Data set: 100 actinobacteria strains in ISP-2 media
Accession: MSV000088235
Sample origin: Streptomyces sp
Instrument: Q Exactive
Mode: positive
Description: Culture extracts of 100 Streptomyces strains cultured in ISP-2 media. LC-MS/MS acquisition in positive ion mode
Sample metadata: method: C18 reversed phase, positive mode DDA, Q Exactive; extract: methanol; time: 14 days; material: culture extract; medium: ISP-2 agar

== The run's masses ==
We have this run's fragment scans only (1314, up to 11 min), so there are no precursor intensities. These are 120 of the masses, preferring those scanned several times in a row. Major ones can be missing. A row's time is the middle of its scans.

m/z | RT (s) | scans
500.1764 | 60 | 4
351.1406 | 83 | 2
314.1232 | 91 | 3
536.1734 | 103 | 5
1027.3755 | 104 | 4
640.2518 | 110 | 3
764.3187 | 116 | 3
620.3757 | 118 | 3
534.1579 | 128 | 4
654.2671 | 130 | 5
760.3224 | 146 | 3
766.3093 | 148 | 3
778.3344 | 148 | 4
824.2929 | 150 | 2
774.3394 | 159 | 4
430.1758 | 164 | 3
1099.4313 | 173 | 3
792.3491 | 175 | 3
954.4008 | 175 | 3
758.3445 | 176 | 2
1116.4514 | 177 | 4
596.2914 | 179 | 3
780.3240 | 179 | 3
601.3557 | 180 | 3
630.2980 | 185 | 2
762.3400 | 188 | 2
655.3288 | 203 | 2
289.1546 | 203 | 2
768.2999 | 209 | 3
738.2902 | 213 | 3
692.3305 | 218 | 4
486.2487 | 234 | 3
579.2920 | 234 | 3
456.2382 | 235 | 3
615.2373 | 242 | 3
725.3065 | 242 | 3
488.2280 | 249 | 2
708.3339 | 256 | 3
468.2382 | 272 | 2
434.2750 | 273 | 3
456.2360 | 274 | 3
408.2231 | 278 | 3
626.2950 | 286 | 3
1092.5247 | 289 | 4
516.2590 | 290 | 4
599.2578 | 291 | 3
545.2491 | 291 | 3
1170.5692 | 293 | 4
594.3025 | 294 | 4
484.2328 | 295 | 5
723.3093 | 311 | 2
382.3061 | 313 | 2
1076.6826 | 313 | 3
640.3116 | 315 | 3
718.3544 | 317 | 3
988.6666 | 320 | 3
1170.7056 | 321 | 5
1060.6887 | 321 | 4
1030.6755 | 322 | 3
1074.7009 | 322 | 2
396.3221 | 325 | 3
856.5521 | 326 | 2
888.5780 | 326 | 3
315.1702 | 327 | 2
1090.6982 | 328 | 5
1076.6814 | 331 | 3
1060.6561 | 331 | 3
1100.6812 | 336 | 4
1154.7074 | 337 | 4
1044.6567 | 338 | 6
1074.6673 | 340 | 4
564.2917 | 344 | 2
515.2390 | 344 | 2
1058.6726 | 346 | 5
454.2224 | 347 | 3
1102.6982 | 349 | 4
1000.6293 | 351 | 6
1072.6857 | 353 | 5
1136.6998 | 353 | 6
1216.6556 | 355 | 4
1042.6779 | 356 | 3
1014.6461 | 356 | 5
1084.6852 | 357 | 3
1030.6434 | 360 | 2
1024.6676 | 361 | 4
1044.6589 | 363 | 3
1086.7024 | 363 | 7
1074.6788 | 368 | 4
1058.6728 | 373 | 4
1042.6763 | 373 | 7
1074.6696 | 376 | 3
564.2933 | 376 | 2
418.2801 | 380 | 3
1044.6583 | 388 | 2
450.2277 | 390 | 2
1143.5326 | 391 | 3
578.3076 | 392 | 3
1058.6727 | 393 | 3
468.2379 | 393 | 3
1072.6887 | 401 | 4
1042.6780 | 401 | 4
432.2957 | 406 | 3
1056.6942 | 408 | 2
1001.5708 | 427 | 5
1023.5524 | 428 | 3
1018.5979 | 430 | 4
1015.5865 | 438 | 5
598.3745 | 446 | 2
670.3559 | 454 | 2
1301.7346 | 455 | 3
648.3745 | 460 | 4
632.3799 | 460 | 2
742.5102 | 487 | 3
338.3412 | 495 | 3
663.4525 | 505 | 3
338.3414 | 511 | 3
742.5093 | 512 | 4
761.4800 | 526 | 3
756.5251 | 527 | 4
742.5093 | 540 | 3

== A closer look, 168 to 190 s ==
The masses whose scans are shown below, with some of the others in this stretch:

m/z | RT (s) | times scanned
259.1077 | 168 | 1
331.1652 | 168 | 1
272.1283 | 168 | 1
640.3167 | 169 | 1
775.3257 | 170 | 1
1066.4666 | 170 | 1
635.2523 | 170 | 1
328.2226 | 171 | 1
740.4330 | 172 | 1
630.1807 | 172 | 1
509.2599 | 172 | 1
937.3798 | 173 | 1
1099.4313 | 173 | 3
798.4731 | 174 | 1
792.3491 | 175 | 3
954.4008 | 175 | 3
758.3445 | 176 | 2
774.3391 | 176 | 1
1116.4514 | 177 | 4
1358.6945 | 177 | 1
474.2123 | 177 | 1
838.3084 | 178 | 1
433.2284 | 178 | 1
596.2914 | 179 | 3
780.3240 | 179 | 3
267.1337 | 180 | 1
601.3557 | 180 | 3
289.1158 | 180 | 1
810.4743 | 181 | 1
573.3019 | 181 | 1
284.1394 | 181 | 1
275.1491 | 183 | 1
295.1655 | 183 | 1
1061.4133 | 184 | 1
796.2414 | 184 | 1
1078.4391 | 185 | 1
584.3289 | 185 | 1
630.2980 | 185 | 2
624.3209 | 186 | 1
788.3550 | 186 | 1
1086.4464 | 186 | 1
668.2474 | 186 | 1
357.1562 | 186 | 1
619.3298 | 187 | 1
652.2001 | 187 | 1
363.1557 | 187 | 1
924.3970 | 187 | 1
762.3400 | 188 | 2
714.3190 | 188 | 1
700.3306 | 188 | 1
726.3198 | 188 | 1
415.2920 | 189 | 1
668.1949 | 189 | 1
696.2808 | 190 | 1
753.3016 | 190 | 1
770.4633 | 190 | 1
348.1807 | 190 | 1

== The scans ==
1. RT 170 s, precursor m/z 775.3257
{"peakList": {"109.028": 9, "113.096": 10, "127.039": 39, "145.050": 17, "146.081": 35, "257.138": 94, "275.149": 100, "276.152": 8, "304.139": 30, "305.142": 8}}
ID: Fragments with one fitting formula: 146.081 C6H12NO3+, 127.039 C6H7O3+, 113.096 C7H13O+, 109.028 C6H5O2+.

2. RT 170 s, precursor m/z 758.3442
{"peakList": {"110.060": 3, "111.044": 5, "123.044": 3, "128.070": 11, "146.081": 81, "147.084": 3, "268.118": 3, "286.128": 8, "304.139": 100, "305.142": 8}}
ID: Level 4: C32H56NO19+.
Assigned peaks:
- 304.139: C13H22NO7+
- 286.128: C13H20NO6+
- 111.044: C6H7O2+

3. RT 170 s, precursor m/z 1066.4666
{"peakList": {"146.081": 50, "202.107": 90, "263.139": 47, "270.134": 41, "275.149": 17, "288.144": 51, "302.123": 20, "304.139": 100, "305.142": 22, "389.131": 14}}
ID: Fragments with one fitting formula: 146.081 C6H12NO3+.

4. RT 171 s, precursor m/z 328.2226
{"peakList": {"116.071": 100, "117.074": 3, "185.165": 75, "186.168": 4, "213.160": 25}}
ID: Ion C16H30N3O4+, likely [M+H]+ of C16H29N3O4; structure open. Likely class: Carboxylic acids and derivatives.
Assigned peaks:
- 213.160: C11H21N2O2+ (loss of C5H9NO2)
- 185.165: C10H21N2O+ (loss of C6H9NO3)
- 116.071: C5H10NO2+
Ranked candidates for C16H29N3O4 [M+H]+:
- Val-Leu-Pro, CC(C)CC(NC(=O)C(N)C(C)C)C(=O)N1CCCC1C(=O)O, p=0.29
- Val-Ile-Pro, CCC(C)C(NC(=O)C(N)C(C)C)C(=O)N1CCCC1C(=O)O, p=0.14
- Ile-Val-Pro, CCC(C)C(N)C(=O)NC(C(=O)N1CCCC1C(=O)O)C(C)C, p=0.06
- Leu-Val-Pro, CC(C)CC(N)C(=O)NC(C(=O)N1CCCC1C(=O)O)C(C)C, p=0.05
- other, p=0.46

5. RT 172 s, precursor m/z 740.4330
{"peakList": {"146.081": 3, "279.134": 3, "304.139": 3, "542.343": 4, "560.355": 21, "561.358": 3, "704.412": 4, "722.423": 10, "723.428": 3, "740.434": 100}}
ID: Neutral losses: H2O to 722.423, 2 H2O to 704.412. Fragments with one fitting formula: 146.081 C6H12NO3+.

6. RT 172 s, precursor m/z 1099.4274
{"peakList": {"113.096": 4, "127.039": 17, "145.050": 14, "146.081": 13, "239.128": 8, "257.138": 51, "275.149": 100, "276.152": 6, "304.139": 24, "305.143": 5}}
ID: Fragments with one fitting formula: 146.081 C6H12NO3+, 127.039 C6H7O3+.

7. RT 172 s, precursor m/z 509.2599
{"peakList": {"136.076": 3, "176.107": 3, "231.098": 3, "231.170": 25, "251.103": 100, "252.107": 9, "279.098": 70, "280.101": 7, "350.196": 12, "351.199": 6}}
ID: Best ion formula, uncertain: C24H37N4O8+.
Assigned peaks:
- 350.196: C19H28NO5+ (loss of C5H9N3O3)
- 279.098: C13H15N2O5+
- 251.103: C12H15N2O4+
- 231.170: C11H23N2O3+

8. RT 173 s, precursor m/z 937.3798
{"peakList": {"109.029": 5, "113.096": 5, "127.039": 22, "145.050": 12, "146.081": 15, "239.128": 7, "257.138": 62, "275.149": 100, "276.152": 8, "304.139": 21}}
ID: Fragments with one fitting formula: 146.081 C6H12NO3+, 127.039 C6H7O3+, 113.096 C7H13O+.

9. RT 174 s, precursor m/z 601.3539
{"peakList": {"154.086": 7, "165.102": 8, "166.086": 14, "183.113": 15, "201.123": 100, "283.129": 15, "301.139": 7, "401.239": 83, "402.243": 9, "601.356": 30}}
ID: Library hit: deferrioxamine E; C27H48N6O9; [M+H]+; O=C1CCC(=O)N(O)CCCCCNC(=O)CCC(=O)N(O)CCCCCNC(=O)CCC(=O)N(O)CCCCCN1. No standard was run, so an isomer is possible. (Macrolactams).
Assigned peaks:
- 601.356: C27H49N6O9+ (precursor)
- 401.239: C18H33N4O6+
- 201.123: C9H17N2O3+
- 183.113: C9H15N2O2+
- 166.086: C9H12NO2+
- 165.102: C9H13N2O+
- 154.086: C8H12NO2+

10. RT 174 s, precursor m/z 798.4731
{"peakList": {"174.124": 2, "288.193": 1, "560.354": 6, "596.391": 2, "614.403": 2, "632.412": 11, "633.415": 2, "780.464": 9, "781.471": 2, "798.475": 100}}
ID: Neutral losses: H2O to 780.464.

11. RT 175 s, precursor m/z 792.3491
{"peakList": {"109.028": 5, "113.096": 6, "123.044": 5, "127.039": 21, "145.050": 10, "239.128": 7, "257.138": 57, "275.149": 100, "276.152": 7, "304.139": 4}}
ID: Fragments with one fitting formula: 127.039 C6H7O3+, 109.028 C6H5O2+.

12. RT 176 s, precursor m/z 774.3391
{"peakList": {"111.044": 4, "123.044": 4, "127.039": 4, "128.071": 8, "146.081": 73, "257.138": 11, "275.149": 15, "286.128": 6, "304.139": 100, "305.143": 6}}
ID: Fragments with one fitting formula: 146.081 C6H12NO3+, 128.071 C6H10NO2+.

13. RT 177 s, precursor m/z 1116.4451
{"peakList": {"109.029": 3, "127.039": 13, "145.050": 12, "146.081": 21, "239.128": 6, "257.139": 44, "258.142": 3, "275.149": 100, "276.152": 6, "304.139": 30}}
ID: Fragments with one fitting formula: 146.081 C6H12NO3+, 127.039 C6H7O3+.

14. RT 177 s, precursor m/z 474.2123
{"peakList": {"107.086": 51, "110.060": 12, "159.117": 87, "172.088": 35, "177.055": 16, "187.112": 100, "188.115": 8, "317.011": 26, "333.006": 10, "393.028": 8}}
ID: Best ion formula, uncertain: C25H32NO8+.
Assigned peaks:
- 187.112: C13H15O+
- 177.055: C10H9O3+
- 172.088: C12H12O+•
- 159.117: C12H15+
- 107.086: C8H11+

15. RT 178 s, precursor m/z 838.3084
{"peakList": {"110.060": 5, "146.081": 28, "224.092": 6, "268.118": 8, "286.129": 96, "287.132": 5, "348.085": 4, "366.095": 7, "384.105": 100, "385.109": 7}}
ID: Fragments with one fitting formula: 146.081 C6H12NO3+, 110.060 C6H8NO+.

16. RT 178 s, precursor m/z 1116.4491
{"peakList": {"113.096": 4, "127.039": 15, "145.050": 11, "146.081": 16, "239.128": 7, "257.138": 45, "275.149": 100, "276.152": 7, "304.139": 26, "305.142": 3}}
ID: Fragments with one fitting formula: 146.081 C6H12NO3+, 127.039 C6H7O3+.

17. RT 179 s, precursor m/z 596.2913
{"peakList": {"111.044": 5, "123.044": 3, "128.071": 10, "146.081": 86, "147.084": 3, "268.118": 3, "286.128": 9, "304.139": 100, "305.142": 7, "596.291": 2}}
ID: Ranked ion formulas (unconfirmed): C26H46NO14+, score 0.89. If C26H46NO14+: fragment formulas: 304.139 C13H22NO7+, 286.128 C13H20NO6+, 111.044 C6H7O2+.

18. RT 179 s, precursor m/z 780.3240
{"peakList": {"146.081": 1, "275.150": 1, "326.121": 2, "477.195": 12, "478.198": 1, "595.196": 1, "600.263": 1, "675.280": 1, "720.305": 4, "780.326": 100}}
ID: Neutral losses: C2H4O2 to 720.305, C6H12O6 to 600.263. Fragments with one fitting formula: 146.081 C6H12NO3+.

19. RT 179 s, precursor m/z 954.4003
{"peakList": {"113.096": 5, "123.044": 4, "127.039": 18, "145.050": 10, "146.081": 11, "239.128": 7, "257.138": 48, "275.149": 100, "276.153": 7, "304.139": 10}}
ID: Fragments with one fitting formula: 146.081 C6H12NO3+, 127.039 C6H7O3+.

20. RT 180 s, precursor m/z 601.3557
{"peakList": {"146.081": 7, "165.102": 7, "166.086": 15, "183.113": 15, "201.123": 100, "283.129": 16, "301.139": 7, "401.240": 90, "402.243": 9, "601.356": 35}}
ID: Putatively deferrioxamine E (C27H48N6O9, [M+H]+): O=C1CCC(=O)N(O)CCCCCNC(=O)CCC(=O)N(O)CCCCCNC(=O)CCC(=O)N(O)CCCCCN1 Stereochemistry is not determined. Compound class: Macrolactams.
Assigned peaks:
- 601.356: C27H49N6O9+ (precursor)
- 401.240: C18H33N4O6+
- 201.123: C9H17N2O3+
- 183.113: C9H15N2O2+
- 166.086: C9H12NO2+
- 165.102: C9H13N2O+

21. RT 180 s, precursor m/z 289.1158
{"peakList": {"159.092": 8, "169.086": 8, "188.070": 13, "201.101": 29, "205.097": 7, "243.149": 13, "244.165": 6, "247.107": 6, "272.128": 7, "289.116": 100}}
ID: Best ion formula, uncertain: C13H18N2NaO4+. A better scan would help confirm this.
Assigned peaks:
- 289.116: C13H18N2NaO4+ (precursor)
- 205.097: C11H13N2O2+ (loss of C2H5NaO2)
- 201.101: C12H13N2O+
- 188.070: C11H10NO2+
- 169.086: C9H13O3+ (loss of C4H5N2NaO)
- 159.092: C10H11N2+ (loss of C3H7NaO4)

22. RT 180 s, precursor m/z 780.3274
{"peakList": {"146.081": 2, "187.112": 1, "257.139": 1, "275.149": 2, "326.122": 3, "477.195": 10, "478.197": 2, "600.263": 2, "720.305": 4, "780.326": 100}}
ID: Best ion formula, uncertain: C34H47N9NaO11+. Another ion of the same compound would help confirm this.
Assigned peaks:
- 780.326: C34H47N9NaO11+ (precursor)
- 720.305: C32H43N9NaO9+ (loss of C2H4O2)
- 187.112: C13H15O+
- 146.081: C6H12NO3+

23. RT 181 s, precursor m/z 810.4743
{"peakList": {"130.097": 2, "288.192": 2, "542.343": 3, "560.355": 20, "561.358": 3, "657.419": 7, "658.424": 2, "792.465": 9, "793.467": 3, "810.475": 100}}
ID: Neutral losses: H2O to 792.465.

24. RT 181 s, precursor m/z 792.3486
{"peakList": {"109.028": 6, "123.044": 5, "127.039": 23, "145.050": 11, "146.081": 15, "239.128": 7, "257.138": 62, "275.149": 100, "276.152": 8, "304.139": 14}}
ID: Fragments with one fitting formula: 146.081 C6H12NO3+, 127.039 C6H7O3+, 123.044 C7H7O2+, 109.028 C6H5O2+.

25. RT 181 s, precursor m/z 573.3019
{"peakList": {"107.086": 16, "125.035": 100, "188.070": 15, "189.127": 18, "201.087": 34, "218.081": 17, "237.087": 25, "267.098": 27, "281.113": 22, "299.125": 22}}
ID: Ion C28H41N6O7+, likely [M+H]+ of C28H40N6O7; structure open. A better scan would help confirm this.
Assigned peaks:
- 218.081: C12H12NO3+
- 201.087: C8H13N2O4+
- 189.127: C13H17O+
- 188.070: C11H10NO2+
- 125.035: C5H5N2O2+
- 107.086: C8H11+
Ranked candidates for C28H40N6O7 [M+H]+:
- CC(C)CC(NC(=O)C1CCCN1C(=O)CN)C(=O)NC(C(=O)NC(Cc1c[nH]c2ccccc12)C(=O)O)C(C)O (in silico), p=0.09
- CCC(C)C(NC(=O)C1CCCN1C(=O)CN)C(=O)NC(C(=O)NC(Cc1c[nH]c2ccccc12)C(=O)O)C(C)O (in silico), p=0.03
- other, p=0.88

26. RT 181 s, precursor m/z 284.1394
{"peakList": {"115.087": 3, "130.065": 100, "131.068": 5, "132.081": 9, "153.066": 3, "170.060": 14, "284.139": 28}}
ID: cyclo(L-Trp-L-Pro), C16H17N3O2, [M+H]+, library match (level 2). SMILES C1CC2C(=O)NC(Cc3c[nH]c4ccccc34)C(=O)N2C1. (Organic acids and derivatives > Carboxylic acids and derivatives).
Assigned peaks:
- 284.139: C16H18N3O2+ (precursor)
- 170.060: C11H8NO+ (loss of C5H10N2O)
- 153.066: C7H9N2O2+ (loss of C9H9N)
- 132.081: C9H10N+ (loss of C7H8N2O2)
- 130.065: C9H8N+ indolylmethyl (quinolinium)
- 115.087: C5H11N2O+ (loss of C11H7NO)

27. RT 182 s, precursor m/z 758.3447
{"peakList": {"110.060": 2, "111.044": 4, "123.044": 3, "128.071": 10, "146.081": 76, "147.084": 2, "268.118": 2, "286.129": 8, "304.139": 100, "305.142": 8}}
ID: The ion is best explained as C32H56NO19+.
Assigned peaks:
- 304.139: C13H22NO7+
- 286.129: C13H20NO6+
- 111.044: C6H7O2+

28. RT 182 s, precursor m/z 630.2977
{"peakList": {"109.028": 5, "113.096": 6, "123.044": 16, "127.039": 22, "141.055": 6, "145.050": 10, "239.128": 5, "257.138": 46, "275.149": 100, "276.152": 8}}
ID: Ranked ion formulas (unconfirmed): C26H48NO16+, score 0.68. If C26H48NO16+: fragments: 275.149 C13H23O6+, 257.138 C13H21O5+, 239.128 C13H19O4+, 145.050 C6H9O4+, 141.055 C7H9O3+, 127.039 C6H7O3+, 123.044 C7H7O2+, 113.096 C7H13O+, 109.028 C6H5O2+.

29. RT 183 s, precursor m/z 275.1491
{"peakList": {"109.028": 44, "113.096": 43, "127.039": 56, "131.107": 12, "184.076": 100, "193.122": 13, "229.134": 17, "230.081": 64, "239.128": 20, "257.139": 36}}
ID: Neutral losses: H2O to 257.139, 2 H2O to 239.128, C6H10O5 to 113.096. Fragments with one fitting formula: 131.107 C7H15O2+, 113.096 C7H13O+.

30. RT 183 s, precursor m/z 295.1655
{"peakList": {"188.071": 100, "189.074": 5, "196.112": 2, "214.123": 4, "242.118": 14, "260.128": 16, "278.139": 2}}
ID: Ion C15H23N2O4+, likely [M+NH4]+ of C15H19NO4; structure open. Much of the strong signal is not assigned to this ion.

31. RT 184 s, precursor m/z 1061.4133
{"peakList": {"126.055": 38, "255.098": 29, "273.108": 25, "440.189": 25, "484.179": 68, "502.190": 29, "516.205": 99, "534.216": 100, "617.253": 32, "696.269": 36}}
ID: Fragments with one fitting formula: 126.055 C6H8NO2+.

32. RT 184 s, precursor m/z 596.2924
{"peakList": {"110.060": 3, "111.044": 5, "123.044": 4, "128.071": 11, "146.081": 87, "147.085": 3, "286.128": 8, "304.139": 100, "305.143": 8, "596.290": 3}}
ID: Ranked ion formulas (unconfirmed): C26H46NO14+, score 0.71; C27H50NO9S2+, score 0.09. If C26H46NO14+: fragments: 304.139 C13H22NO7+, 286.128 C13H20NO6+, 111.044 C6H7O2+.

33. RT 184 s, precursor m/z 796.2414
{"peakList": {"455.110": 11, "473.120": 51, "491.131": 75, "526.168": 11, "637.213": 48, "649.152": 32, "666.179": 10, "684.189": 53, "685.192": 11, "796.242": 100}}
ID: Unassigned.

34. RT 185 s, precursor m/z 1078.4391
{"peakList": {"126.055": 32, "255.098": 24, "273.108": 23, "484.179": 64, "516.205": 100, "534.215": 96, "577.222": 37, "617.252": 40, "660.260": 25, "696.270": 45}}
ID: Fragments with one fitting formula: 126.055 C6H8NO2+.

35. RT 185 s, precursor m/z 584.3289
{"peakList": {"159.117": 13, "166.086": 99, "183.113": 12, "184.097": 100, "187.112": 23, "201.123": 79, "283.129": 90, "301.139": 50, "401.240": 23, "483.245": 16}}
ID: Ion C27H46N5O9+, likely [M+H]+ of C27H45N5O9; structure open.
Assigned peaks:
- 483.245: C22H35N4O8+ (loss of C5H11NO)
- 401.240: C18H33N4O6+ (loss of C9H13NO3)
- 301.139: C13H21N2O6+
- 283.129: C13H19N2O5+
- 201.123: C9H17N2O3+
- 187.112: C13H15O+
- 184.097: C9H14NO3+
- 183.113: C9H15N2O2+
- 166.086: C9H12NO2+
- 159.117: C12H15+

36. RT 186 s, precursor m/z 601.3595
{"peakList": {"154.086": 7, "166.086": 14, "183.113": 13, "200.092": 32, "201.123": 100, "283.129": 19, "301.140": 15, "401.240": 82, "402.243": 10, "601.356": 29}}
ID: [M+H]+ of C27H48N6O9, probably deferrioxamine E, O=C1CCC(O)=NCCCCCN(O)C(=O)CCC(O)=NCCCCCN(O)C(=O)CCC(O)=NCCCCCN1O. Likely class: Macrolactams.
Assigned peaks:
- 601.356: C27H49N6O9+ (precursor)
- 401.240: C18H33N4O6+
- 201.123: C9H17N2O3+
- 200.092: C9H14NO4+
- 183.113: C9H15N2O2+
- 166.086: C9H12NO2+
- 154.086: C8H12NO2+
Ranked candidates for C27H48N6O9 [M+H]+:
- deferrioxamine E, O=C1CCC(O)=NCCCCCN(O)C(=O)CCC(O)=NCCCCCN(O)C(=O)CCC(O)=NCCCCCN1O, p=0.75
- other, p=0.25

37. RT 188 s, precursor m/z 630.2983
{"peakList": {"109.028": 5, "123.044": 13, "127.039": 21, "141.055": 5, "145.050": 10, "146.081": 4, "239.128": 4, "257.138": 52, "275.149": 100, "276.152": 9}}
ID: Fragments with one fitting formula: 127.039 C6H7O3+, 123.044 C7H7O2+.

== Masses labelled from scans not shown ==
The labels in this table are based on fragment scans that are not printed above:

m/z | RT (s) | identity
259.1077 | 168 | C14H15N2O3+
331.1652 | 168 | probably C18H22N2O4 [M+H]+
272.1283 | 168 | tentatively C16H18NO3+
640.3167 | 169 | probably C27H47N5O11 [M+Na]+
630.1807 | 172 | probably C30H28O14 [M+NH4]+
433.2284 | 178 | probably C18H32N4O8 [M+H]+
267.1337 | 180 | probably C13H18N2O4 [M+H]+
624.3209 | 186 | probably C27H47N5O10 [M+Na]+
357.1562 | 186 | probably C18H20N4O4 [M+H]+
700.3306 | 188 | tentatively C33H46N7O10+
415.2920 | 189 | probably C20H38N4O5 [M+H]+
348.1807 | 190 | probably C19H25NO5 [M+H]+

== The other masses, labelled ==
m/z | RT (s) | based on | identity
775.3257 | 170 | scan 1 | unknown
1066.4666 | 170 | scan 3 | unknown
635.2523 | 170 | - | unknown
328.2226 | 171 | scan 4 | probably C16H29N3O4 [M+H]+
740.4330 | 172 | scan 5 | unknown
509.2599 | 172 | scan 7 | tentatively C24H37N4O8+
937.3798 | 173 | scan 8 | unknown
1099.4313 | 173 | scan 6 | unknown
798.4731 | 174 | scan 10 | unknown
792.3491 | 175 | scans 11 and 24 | unknown
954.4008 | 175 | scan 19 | unknown
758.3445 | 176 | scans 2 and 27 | C32H56NO19+
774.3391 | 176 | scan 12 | unknown
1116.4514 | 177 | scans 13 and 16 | unknown
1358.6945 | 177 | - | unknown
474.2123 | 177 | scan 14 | tentatively C25H32NO8+
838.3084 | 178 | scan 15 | unknown
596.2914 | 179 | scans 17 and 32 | unknown
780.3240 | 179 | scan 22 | tentatively C34H47N9NaO11+
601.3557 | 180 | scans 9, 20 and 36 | putatively deferrioxamine E, C27H48N6O9 [M+H]+
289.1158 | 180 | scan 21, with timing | probably [M+Na]+ of the molecule that gives 267.1337 (C13H18N2O4)
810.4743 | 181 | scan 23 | unknown
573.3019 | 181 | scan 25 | probably C28H40N6O7 [M+H]+
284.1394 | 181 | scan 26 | putatively cyclo(L-Trp-L-Pro), C16H17N3O2 [M+H]+
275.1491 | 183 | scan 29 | unknown
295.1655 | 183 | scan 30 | probably C15H19NO4 [M+NH4]+ (the spectrum may be mixed)
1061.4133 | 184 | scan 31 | unknown
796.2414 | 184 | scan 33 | unknown
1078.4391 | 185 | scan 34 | unknown
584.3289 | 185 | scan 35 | probably C27H45N5O9 [M+H]+
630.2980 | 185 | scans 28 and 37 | unknown
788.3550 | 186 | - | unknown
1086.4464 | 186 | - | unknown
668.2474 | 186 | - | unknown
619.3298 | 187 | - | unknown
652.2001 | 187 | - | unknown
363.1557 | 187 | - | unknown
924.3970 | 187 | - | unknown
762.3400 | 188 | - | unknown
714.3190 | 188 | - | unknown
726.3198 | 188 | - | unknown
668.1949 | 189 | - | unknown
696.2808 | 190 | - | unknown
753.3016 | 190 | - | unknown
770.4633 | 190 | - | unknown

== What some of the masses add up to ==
- At 180 s, 2 masses probably come from one molecule, C13H18N2O4: 267.1337 [M+H]+ and 289.1158 [M+Na]+.